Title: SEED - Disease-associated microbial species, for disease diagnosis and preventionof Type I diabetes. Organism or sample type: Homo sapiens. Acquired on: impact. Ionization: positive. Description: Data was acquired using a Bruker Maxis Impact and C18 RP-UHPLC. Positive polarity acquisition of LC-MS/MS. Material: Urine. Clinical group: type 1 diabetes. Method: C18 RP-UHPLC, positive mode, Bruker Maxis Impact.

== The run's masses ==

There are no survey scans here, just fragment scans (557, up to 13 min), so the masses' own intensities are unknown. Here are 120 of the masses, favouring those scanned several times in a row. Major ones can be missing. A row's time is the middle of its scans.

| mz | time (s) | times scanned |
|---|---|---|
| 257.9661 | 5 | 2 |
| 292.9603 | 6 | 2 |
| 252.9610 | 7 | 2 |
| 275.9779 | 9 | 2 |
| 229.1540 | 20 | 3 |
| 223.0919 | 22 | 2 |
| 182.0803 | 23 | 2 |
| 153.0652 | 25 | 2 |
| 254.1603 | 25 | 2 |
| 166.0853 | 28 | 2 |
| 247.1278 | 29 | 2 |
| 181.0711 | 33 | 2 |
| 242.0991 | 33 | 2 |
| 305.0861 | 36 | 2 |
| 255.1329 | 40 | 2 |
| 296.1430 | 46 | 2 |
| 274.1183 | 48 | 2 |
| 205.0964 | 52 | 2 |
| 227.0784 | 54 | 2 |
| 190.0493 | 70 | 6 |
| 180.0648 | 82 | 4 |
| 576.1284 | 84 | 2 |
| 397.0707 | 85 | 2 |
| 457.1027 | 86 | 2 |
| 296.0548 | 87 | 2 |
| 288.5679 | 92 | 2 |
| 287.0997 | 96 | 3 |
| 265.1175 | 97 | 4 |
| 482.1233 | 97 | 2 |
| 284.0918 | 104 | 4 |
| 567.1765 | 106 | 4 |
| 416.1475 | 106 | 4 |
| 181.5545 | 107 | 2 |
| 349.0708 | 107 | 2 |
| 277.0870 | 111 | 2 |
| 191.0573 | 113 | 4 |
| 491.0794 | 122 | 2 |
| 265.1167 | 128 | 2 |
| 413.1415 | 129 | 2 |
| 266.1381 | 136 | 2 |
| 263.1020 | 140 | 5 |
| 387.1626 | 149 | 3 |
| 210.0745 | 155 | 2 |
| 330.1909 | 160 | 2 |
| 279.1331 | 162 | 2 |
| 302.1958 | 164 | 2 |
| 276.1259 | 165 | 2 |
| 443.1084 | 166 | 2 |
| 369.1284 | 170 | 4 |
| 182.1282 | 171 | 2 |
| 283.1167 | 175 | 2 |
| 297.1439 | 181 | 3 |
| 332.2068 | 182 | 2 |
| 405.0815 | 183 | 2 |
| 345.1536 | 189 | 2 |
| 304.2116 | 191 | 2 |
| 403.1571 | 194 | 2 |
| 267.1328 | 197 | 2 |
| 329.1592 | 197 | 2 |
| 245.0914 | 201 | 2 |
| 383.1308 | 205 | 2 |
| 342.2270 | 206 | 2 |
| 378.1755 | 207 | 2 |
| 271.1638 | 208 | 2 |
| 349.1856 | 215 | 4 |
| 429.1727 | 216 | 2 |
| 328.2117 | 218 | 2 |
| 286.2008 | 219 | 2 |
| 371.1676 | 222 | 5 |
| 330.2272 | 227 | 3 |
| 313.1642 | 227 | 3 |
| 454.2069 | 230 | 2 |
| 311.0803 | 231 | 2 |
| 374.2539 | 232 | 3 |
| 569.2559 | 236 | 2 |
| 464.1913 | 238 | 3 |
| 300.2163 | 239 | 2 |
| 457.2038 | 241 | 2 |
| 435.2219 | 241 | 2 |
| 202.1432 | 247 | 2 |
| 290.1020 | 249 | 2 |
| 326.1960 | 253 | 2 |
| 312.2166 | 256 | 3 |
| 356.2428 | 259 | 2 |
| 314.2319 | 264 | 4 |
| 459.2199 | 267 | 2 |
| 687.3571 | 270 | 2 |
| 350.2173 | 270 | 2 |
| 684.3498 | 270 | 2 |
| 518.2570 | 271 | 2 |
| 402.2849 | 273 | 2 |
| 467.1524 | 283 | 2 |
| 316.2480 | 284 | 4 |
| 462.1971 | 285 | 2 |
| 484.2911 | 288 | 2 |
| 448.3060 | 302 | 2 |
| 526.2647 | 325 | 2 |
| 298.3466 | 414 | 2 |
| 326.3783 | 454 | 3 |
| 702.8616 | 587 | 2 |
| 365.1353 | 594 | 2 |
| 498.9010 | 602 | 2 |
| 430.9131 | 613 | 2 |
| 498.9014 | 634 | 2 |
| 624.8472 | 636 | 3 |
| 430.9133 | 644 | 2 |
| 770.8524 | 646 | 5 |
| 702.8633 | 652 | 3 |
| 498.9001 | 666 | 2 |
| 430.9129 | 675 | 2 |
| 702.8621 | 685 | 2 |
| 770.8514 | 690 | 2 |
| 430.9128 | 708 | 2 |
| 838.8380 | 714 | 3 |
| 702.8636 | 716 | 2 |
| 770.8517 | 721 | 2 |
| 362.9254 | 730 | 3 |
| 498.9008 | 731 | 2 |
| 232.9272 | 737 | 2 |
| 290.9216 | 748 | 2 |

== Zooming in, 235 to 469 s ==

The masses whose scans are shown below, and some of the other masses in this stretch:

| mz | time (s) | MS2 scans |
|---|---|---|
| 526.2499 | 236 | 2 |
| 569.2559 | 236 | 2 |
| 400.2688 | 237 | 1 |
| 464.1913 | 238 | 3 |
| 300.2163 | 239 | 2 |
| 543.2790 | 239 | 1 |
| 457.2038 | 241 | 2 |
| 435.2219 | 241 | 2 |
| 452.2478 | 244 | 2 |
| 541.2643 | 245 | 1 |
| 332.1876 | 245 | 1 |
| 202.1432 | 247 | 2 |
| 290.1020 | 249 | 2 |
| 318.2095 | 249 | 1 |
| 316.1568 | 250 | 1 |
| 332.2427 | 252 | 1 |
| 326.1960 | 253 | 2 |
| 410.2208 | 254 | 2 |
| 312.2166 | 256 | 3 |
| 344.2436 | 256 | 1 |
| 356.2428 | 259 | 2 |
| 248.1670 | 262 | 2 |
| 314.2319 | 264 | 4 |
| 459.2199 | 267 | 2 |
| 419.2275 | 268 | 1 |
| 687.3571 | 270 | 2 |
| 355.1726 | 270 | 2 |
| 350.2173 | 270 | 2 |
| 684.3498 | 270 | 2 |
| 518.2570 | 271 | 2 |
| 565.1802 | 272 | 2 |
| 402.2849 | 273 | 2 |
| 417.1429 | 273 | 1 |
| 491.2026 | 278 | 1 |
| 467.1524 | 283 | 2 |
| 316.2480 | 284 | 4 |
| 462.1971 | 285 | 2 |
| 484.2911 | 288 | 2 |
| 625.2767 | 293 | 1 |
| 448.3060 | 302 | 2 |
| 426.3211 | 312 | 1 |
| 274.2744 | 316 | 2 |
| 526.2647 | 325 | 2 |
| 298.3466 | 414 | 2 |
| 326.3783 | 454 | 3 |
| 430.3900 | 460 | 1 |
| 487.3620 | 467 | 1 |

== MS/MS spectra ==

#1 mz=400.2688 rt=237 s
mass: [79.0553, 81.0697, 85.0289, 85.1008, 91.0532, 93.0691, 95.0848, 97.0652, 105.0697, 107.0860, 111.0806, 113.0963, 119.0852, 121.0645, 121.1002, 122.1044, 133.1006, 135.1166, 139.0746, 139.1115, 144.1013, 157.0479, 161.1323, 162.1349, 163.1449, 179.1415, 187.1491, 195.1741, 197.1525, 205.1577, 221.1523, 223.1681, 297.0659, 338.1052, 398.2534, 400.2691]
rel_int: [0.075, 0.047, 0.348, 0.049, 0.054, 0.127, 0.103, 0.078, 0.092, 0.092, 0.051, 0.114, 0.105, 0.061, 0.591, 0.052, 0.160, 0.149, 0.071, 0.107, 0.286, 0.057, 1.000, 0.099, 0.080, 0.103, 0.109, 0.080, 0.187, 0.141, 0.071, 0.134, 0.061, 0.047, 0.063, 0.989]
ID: A weak lead: CAR 14:2;O2, C21H37NO6, [M+H]+.
Peak assignments: 79.0553: C6H7+; 81.0697: C6H9+; 85.0289: C4H5O2+; 85.1008: C6H13+; 91.0532: C7H7+; 93.0691: C7H9+; 95.0848: C7H11+; 97.0652: C6H9O+; 105.0697: C8H9+; 107.0860: C8H11+; 111.0806: C7H11O+; 113.0963: C7H13O+; 119.0852: C9H11+; 121.0645: C8H9O+; 121.1002: C9H13+; 133.1006: C10H13+; 135.1166: C10H15+; 139.0746: C8H11O2+; 139.1115: C9H15O+; 144.1013: C7H14NO2+; 157.0479: C7H9O4+; 161.1323: C12H17+; 179.1415: C12H19O+; 187.1491: C14H19+; 195.1741: C13H23O+; 197.1525: C12H21O2+; 205.1577: C14H21O+ loss of C7H17NO5; 221.1523: C14H21O2+ loss of C7H17NO4; 223.1681: C14H23O2+ loss of C7H15NO4; 400.2691: C21H38NO6+ precursor

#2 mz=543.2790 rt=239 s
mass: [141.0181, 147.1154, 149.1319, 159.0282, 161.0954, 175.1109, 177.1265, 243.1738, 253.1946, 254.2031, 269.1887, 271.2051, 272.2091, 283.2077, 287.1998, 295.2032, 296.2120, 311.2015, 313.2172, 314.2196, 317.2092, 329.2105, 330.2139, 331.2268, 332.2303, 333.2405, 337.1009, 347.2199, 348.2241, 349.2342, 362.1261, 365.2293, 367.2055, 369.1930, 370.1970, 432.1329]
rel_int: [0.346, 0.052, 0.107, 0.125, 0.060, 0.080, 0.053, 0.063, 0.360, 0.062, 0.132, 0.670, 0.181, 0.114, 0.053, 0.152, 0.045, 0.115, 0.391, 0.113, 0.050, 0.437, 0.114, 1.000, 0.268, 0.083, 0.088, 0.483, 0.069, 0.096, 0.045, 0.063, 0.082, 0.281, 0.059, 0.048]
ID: C27H43O11+; most likely C27H42O11 as [M+H]+. No structure assigned.
Peak assignments: 141.0181: C6H5O4+; 147.1154: C11H15+; 149.1319: C11H17+; 159.0282: C6H7O5+; 161.0954: C11H13O+; 175.1109: C12H15O+; 177.1265: C12H17O+; 243.1738: C17H23O+; 253.1946: C19H25+; 269.1887: C19H25O+; 271.2051: C19H27O+; 283.2077: C20H27O+; 287.1998: C19H27O2+; 295.2032: C21H27O+; 311.2015: C14H31O7+; 313.2172: C21H29O2+; 317.2092: C20H29O3+; 329.2105: C21H29O3+; 331.2268: C21H31O3+; 333.2405: C21H33O3+; 347.2199: C21H31O4+ loss of C6H12O7; 349.2342: C21H33O4+ loss of C6H10O7; 365.2293: C21H33O5+ loss of C6H10O6; 369.1930: C19H29O7+ loss of C8H14O4
Possible structures for C27H42O11 [M+H]+ (probability): Cortolone-3-glucuronide, CC12CC(OC3OC(C(=O)O)C(O)C(O)C3O)CCC1CCC1C2C(=O)CC2(C)C1CCC2(O)C(O)CO 0.27; CC12CCC(O)CC1CCC1C2C(O)CC2(C)C1CCC2(O)C(=O)COC1OC(C(=O)O)C(O)C(O)C1O 0.10; CC12CCC(OC3OC(C(=O)O)C(O)C(O)C3O)CC1CCC1C2C(=O)CC2(C)C1CCC2(O)C(O)CO 0.09; CC12CCC(O)CC1CCC1C2C(=O)CC2(C)C1CCC2(OC(=O)C(O)C(O)C(O)C(O)CO)C(=O)CO 0.05; something else 0.49

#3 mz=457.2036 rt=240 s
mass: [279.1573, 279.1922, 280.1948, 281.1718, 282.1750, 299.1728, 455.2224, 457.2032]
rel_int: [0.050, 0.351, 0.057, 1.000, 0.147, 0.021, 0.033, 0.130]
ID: C20H34NaO10+; most likely C20H34O10 as [M+Na]+. No structure assigned. Another ion of the same compound would help confirm this.
Peak assignments: 281.1718: C14H26NaO4+ loss of C6H8O6; 457.2032: C20H34NaO10+ precursor

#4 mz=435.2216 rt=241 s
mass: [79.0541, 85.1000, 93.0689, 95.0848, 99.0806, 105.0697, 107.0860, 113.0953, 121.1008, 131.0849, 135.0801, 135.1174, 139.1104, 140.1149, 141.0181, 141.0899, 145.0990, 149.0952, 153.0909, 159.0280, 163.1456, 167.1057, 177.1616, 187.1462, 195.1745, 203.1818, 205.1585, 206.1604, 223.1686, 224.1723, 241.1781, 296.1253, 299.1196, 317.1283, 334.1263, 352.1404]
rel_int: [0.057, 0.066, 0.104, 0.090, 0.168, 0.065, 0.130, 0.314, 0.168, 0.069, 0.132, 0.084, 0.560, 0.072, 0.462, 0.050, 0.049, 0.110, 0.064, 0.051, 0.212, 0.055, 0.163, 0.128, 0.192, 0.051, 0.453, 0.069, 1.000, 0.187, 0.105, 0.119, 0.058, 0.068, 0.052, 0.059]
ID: Comes out with scan 3, and together they fit one molecule, C20H34O10, as [M+Na]+ there and [M+H]+ here. The ion is then C20H35O10+.
Peak assignments: 79.0541: C6H7+; 85.1000: C6H13+; 93.0689: C7H9+; 95.0848: C7H11+; 99.0806: C6H11O+; 105.0697: C8H9+; 107.0860: C8H11+; 113.0953: C7H13O+; 121.1008: C9H13+; 131.0849: C10H11+; 135.0801: C9H11O+; 135.1174: C10H15+; 139.1104: C9H15O+; 141.0181: C6H5O4+; 141.0899: C8H13O2+; 145.0990: C11H13+; 149.0952: C10H13O+; 153.0909: C9H13O2+; 159.0280: C6H7O5+; 163.1456: C12H19+; 167.1057: C10H15O2+; 177.1616: C13H21+; 187.1462: C14H19+; 195.1745: C13H23O+; 205.1585: C14H21O+; 223.1686: C14H23O2+; 241.1781: C14H25O3+ loss of C6H10O7

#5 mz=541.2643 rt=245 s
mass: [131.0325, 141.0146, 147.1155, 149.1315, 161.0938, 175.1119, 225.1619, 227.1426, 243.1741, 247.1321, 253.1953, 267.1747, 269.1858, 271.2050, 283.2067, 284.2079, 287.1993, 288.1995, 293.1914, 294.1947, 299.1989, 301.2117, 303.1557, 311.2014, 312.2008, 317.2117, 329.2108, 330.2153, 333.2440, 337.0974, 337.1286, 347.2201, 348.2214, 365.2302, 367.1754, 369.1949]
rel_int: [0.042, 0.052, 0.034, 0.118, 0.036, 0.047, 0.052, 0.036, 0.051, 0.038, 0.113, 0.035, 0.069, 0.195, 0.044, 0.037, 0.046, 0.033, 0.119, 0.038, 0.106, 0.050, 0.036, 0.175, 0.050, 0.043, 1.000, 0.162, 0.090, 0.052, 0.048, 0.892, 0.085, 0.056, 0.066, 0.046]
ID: [M+H]+ of C27H40O11; a weak lead is CC12CCC(OC3OC(C(=O)O)C(O)C(O)C3O)CC1CCC1C2C(=O)CC2(C)C1CCC2(O)C(=O)CO or something close to it. Likely class: Steroids and steroid derivatives.
Peak assignments: 131.0325: C5H7O4+; 149.1315: C11H17+; 175.1119: C12H15O+; 225.1619: C17H21+; 243.1741: C17H23O+; 253.1953: C19H25+; 269.1858: C19H25O+; 271.2050: C19H27O+; 283.2067: C20H27O+; 287.1993: C19H27O2+; 299.1989: C20H27O2+; 301.2117: C20H29O2+; 317.2117: C20H29O3+; 329.2108: C21H29O3+; 333.2440: C21H33O3+; 337.1286: C17H21O7+; 347.2201: C21H31O4+ loss of C6H10O7; 365.2302: C21H33O5+ loss of C6H8O6; 367.1754: C19H27O7+ loss of C8H14O4
Possible structures for C27H40O11 [M+H]+ (probability): CC12CCC(OC3OC(C(=O)O)C(O)C(O)C3O)CC1CCC1C2C(=O)CC2(C)C1CCC2(O)C(=O)CO 0.33; CC12CCC(O)CC1CCC1C2C(=O)CC2(C)C1CCC2(O)C(=O)COC1OC(C(=O)O)C(O)C(O)C1O 0.23; something else 0.44

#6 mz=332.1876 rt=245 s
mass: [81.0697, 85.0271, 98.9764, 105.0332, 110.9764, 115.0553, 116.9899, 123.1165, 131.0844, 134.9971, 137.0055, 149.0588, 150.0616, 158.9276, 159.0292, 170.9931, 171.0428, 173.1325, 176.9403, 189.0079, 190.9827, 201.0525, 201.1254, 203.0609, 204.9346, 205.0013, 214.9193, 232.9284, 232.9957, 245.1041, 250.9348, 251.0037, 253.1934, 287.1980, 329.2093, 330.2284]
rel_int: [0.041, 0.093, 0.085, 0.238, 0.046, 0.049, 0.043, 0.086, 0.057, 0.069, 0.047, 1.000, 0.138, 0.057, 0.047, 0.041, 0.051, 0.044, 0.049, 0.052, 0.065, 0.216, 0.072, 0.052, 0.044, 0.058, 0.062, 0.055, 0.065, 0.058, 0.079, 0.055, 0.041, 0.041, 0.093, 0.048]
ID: Best ion formula, uncertain: C19H26NO4+.
Peak assignments: 81.0697: C6H9+; 85.0271: C4H5O2+; 105.0332: C7H5O+; 115.0553: C9H7+; 123.1165: C9H15+; 131.0844: C10H11+; 149.0588: C9H9O2+ loss of C10H17NO2; 171.0428: C11H7O2+ loss of C8H19NO2; 173.1325: C13H17+ loss of C6H9NO4; 201.0525: C12H9O3+ loss of C7H17NO; 201.1254: C14H17O+ loss of C5H9NO3

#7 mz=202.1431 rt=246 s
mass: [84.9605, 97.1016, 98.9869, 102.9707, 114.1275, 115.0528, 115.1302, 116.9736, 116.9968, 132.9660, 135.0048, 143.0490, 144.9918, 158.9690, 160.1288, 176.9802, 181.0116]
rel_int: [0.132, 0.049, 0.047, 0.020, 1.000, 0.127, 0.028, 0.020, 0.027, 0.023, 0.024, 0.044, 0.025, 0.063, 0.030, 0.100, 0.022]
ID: [M+H]+ of C10H19NO3, probably N-Acetylaminooctanoic acid, CCCCCCC(NC(C)=O)C(=O)O. Likely class: Carboxylic acids and derivatives.
Peak assignments: 97.1016: C7H13+ loss of C3H7NO3; 114.1275: C7H16N+ loss of C3H4O3
Possible structures for C10H19NO3 [M+H]+ (probability): N-Acetylaminooctanoic acid, CCCCCCC(NC(C)=O)C(=O)O 0.74; something else 0.26

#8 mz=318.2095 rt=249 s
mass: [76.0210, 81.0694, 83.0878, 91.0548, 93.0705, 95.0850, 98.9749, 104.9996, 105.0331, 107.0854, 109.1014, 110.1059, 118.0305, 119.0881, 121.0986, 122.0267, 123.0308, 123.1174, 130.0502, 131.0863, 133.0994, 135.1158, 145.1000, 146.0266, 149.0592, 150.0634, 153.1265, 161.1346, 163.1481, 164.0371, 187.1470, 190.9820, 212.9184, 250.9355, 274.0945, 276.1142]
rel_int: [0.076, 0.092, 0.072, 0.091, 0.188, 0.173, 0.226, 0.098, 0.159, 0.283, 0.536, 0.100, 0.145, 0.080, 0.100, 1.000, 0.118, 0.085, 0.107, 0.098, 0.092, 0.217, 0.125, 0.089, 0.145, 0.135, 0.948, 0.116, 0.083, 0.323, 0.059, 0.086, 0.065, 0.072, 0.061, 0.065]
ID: Best ion formula, uncertain: C16H32NO3S+. A better scan would help confirm this.
Peak assignments: 81.0694: C6H9+; 91.0548: C7H7+; 93.0705: C7H9+; 95.0850: C7H11+; 104.9996: C3H5O2S+; 105.0331: C7H5O+; 107.0854: C8H11+; 109.1014: C8H13+; 119.0881: C6H15S+ loss of C10H17NO3; 123.1174: C9H15+ loss of C7H17NO3S; 131.0863: C10H11+; 133.0994: C10H13+; 135.1158: C10H15+; 145.1000: C11H13+; 149.0592: C9H9O2+; 153.1265: C10H17O+ loss of C6H15NO2S; 161.1346: C9H21S+ loss of C7H11NO3; 163.1481: C12H19+; 164.0371: C5H10NO3S+ loss of C11H22; 187.1470: C14H19+

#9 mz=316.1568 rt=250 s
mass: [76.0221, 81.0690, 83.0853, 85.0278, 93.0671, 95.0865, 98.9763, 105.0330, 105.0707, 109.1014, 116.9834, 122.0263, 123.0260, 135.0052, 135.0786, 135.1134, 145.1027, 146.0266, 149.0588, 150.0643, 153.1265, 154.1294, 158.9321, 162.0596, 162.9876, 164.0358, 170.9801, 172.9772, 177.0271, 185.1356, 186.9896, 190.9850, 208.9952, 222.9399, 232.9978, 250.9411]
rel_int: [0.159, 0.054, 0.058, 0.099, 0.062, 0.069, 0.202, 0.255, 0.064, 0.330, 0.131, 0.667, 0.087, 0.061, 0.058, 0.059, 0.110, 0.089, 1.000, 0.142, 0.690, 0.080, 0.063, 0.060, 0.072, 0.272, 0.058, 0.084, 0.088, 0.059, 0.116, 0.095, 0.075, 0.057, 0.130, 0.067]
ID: Best ion formula, uncertain: C18H22NO4+. Another ion of the same compound would help confirm this.
Peak assignments: 81.0690: C6H9+; 83.0853: C6H11+; 85.0278: C4H5O2+; 95.0865: C7H11+; 105.0330: C7H5O+; 105.0707: C8H9+; 109.1014: C8H13+; 135.0786: C9H11O+ loss of C9H11NO3; 149.0588: C9H9O2+ loss of C9H13NO2; 153.1265: C10H17O+ loss of C8H5NO3

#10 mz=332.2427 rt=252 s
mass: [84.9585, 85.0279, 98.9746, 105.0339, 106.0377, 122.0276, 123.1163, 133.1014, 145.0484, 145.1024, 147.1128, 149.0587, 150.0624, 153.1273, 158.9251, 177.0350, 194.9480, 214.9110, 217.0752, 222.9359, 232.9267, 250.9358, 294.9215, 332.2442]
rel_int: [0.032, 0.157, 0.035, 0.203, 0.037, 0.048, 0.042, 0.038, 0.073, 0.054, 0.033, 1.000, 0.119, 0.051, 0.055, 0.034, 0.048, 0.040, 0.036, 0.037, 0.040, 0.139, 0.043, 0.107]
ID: Ion formula C17H34NO5+; adduct and structure open. A better scan would help confirm this.
Peak assignments: 85.0279: C4H5O2+; 105.0339: C7H5O+; 123.1163: C9H15+; 145.0484: C6H9O4+ loss of C11H25NO; 145.1024: C11H13+; 149.0587: C9H9O2+; 153.1273: C10H17O+ loss of C7H17NO4; 332.2442: C17H34NO5+ precursor

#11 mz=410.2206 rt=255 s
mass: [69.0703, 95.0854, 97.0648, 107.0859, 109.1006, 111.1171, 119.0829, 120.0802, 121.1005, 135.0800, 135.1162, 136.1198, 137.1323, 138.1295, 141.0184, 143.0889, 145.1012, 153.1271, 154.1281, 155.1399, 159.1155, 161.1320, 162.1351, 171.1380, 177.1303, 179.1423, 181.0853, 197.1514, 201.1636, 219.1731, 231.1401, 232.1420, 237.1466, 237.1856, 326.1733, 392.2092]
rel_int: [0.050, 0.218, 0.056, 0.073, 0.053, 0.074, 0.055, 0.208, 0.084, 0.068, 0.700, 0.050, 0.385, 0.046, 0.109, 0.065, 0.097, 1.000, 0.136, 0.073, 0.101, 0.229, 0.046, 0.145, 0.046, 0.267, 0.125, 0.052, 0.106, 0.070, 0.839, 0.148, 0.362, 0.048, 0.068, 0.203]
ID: C18H36NO7S+; most likely C18H35NO7S as [M+H]+. No structure assigned. A better scan would help confirm this.
Peak assignments: 69.0703: C5H9+; 95.0854: C7H11+; 97.0648: C6H9O+; 107.0859: C8H11+; 109.1006: C8H13+; 111.1171: C8H15+; 120.0802: C8H10N+; 121.1005: C9H13+; 135.0800: C9H11O+; 135.1162: C10H15+; 137.1323: C10H17+; 141.0184: C6H5O4+; 143.0889: C8H15S+; 145.1012: C11H13+; 153.1271: C10H17O+; 159.1155: C12H15+; 161.1320: C12H17+; 171.1380: C10H19O2+; 177.1303: C9H21OS+; 179.1423: C12H19O+; 181.0853: C10H13O3+; 197.1514: C12H21O2+; 201.1636: C15H21+; 219.1731: C15H23O+; 231.1401: C12H23O2S+ loss of C6H13NO5; 237.1856: C15H25O2+; 392.2092: C18H34NO6S+ loss of H2O

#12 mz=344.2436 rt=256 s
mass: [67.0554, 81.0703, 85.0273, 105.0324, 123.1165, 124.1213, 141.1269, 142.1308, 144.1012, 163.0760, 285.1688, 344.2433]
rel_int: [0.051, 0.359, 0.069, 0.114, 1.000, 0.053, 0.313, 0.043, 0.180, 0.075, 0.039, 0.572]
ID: C18H34NO5+; most likely C18H33NO5 as [M+H]+. No structure assigned.
Peak assignments: 67.0554: C5H7+; 81.0703: C6H9+; 85.0273: C4H5O2+; 105.0324: C7H5O+; 123.1165: C9H15+; 141.1269: C9H17O+; 144.1012: C7H14NO2+; 163.0760: C10H11O2+; 344.2433: C18H34NO5+ precursor

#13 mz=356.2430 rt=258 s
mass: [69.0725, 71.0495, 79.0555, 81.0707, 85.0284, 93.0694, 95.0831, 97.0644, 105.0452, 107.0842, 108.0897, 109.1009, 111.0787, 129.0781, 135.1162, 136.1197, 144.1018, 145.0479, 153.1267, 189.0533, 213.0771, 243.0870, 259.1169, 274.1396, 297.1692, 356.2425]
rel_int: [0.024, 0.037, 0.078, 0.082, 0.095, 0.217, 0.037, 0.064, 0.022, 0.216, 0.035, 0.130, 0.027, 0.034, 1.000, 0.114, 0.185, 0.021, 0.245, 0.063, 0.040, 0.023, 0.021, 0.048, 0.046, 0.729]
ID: C19H34NO5+; most likely C19H33NO5 as [M+H]+. No structure assigned.
Peak assignments: 79.0555: C6H7+; 81.0707: C6H9+; 85.0284: C4H5O2+; 93.0694: C7H9+; 97.0644: C6H9O+; 107.0842: C8H11+; 109.1009: C8H13+; 135.1162: C10H15+; 144.1018: C7H14NO2+; 153.1267: C10H17O+; 189.0533: C11H9O3+; 213.0771: C10H13O5+ loss of C9H21N; 297.1692: C16H25O5+ loss of C3H9N; 356.2425: C19H34NO5+ precursor

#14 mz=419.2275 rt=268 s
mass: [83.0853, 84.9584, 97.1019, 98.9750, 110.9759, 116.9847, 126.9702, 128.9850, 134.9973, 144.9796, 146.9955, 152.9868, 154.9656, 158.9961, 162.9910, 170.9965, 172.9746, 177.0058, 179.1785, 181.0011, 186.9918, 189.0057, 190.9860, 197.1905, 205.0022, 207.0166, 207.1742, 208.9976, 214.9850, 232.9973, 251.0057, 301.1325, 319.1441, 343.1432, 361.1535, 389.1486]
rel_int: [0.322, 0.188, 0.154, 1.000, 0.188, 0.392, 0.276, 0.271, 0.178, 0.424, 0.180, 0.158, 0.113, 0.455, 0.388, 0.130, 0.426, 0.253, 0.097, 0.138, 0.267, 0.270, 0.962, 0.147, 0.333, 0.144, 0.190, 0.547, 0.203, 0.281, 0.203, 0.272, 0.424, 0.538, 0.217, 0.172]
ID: Best ion formula, uncertain: C20H35O9+. A better scan would help confirm this. Much of the strong signal is not assigned to this ion.

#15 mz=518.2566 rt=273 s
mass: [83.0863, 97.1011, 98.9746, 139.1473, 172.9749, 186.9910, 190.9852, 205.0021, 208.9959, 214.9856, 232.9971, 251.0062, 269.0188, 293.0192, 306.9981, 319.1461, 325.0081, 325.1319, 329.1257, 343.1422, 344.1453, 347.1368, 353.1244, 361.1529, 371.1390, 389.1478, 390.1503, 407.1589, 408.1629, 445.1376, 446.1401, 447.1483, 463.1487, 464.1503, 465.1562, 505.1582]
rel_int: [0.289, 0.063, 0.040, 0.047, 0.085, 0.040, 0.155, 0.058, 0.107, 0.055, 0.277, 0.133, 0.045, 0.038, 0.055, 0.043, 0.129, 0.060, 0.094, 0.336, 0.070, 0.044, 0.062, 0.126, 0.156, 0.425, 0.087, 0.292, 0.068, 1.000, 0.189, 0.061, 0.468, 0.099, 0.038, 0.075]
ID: Best ion formula, uncertain: C24H40NO11+. Another ion of the same compound would help confirm this. Much of the strong signal is not assigned to this ion.

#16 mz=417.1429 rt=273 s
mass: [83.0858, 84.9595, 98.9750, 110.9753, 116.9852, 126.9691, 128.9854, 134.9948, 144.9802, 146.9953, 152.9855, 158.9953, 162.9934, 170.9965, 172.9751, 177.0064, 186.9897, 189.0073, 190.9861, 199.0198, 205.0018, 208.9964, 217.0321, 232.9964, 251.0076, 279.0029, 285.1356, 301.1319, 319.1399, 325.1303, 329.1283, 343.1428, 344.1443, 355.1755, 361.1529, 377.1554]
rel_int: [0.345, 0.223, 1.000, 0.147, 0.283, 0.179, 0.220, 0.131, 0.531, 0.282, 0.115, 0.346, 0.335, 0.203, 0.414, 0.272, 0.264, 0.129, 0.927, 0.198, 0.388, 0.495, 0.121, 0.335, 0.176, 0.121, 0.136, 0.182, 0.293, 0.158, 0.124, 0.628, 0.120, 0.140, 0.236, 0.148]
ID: Reads as metal adduct ion.

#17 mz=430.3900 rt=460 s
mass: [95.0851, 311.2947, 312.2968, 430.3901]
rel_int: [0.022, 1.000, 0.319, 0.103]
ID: [M]+ of C25H52NO4; a weak lead is bis(2-hydroxyethyl)-methyl-(2-octadecanoyloxyethyl)azanium, CCCCCCCCCCCCCCCCCC(=O)OCC[N+](C)(CCO)CCO or something close to it.
Peak assignments: 311.2947: C20H39O2+ loss of C5H13NO2; 430.3901: C25H52NO4+ precursor

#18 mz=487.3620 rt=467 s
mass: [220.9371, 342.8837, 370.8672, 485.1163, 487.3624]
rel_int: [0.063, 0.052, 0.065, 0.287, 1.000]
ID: Best ion formula, uncertain: C25H52NaO7+. Another ion of the same compound would help confirm this.

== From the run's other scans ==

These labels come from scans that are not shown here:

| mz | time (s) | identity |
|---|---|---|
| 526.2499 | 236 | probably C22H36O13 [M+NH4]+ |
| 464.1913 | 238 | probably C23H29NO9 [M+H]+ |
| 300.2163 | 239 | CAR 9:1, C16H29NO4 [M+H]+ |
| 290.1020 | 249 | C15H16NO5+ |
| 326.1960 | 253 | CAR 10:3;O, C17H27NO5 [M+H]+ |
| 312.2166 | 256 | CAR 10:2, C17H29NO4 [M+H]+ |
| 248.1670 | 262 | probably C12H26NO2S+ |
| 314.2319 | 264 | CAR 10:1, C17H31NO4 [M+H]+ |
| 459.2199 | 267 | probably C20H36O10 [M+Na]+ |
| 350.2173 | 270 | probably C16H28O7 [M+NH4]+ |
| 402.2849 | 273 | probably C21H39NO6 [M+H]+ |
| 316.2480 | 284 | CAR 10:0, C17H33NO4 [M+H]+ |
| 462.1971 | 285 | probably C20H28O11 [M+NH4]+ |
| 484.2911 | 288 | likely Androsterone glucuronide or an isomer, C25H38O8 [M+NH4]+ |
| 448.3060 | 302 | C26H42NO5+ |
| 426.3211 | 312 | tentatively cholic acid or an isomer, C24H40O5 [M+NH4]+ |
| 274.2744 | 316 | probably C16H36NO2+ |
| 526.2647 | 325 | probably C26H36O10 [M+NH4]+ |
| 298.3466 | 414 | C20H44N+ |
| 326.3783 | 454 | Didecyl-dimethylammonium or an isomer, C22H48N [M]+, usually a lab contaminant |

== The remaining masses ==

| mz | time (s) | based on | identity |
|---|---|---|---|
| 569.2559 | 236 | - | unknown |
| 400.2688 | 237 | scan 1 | tentatively CAR 14:2;O2, C21H37NO6 [M+H]+ |
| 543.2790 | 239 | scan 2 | probably C27H42O11 [M+H]+ |
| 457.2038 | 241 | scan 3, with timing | probably [M+Na]+ of the molecule that gives 435.2219 (C20H34O10) |
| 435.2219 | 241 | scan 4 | probably C20H34O10 [M+H]+ |
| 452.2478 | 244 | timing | probably [M+NH4]+ of the molecule that gives 435.2219 (C20H34O10) |
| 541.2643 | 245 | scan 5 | tentatively CC12CCC(OC3OC(C(=O)O)C(O)C(O)C3O)CC1CCC1C2C(=O)CC2(C)C1CCC2(O)C(=O)CO or an isomer, C27H40O11 [M+H]+ |
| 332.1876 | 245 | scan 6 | tentatively C19H26NO4+ |
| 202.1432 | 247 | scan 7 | likely N-Acetylaminooctanoic acid, C10H19NO3 [M+H]+ |
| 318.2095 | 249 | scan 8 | tentatively C16H32NO3S+ |
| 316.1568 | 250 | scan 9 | tentatively C18H22NO4+ |
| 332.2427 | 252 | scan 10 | probably C17H34NO5+ |
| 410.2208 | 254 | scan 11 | probably C18H35NO7S [M+H]+ |
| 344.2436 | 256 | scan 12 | probably C18H33NO5 [M+H]+ |
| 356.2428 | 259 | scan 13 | probably C19H33NO5 [M+H]+ |
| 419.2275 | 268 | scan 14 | tentatively C20H35O9+ (the spectrum may be mixed) |
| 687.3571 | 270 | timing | probably [2M+Na]+ of the molecule that gives 350.2173 (C16H28O7) |
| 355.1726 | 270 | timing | probably [M+Na]+ of the molecule that gives 350.2173 (C16H28O7) |
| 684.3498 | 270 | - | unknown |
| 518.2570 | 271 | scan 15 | tentatively C24H40NO11+ (the spectrum may be mixed) |
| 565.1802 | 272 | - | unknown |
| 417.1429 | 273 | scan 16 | probably a metal adduct ion |
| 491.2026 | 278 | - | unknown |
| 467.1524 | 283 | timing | probably [M+Na]+ of the molecule that gives 462.1971 (C20H28O11) |
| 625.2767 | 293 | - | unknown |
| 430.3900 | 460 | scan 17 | tentatively bis(2-hydroxyethyl)-methyl-(2-octadecanoyloxyethyl)azanium or an isomer, C25H52NO4 [M]+, usually a lab contaminant |
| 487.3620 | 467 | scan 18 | tentatively C25H52NaO7+ |

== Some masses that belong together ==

- At 241 s, 3 masses probably come from one molecule, C20H34O10: 435.2219 [M+H]+, 457.2038 [M+Na]+ and 452.2478 [M+NH4]+.
- At 270 s, 3 masses probably come from one molecule, C16H28O7: 350.2173 [M+NH4]+, 355.1726 [M+Na]+ and 687.3571 [2M+Na]+.
- At 285 s, 2 masses probably come from one molecule, C20H28O11: 462.1971 [M+NH4]+ and 467.1524 [M+Na]+.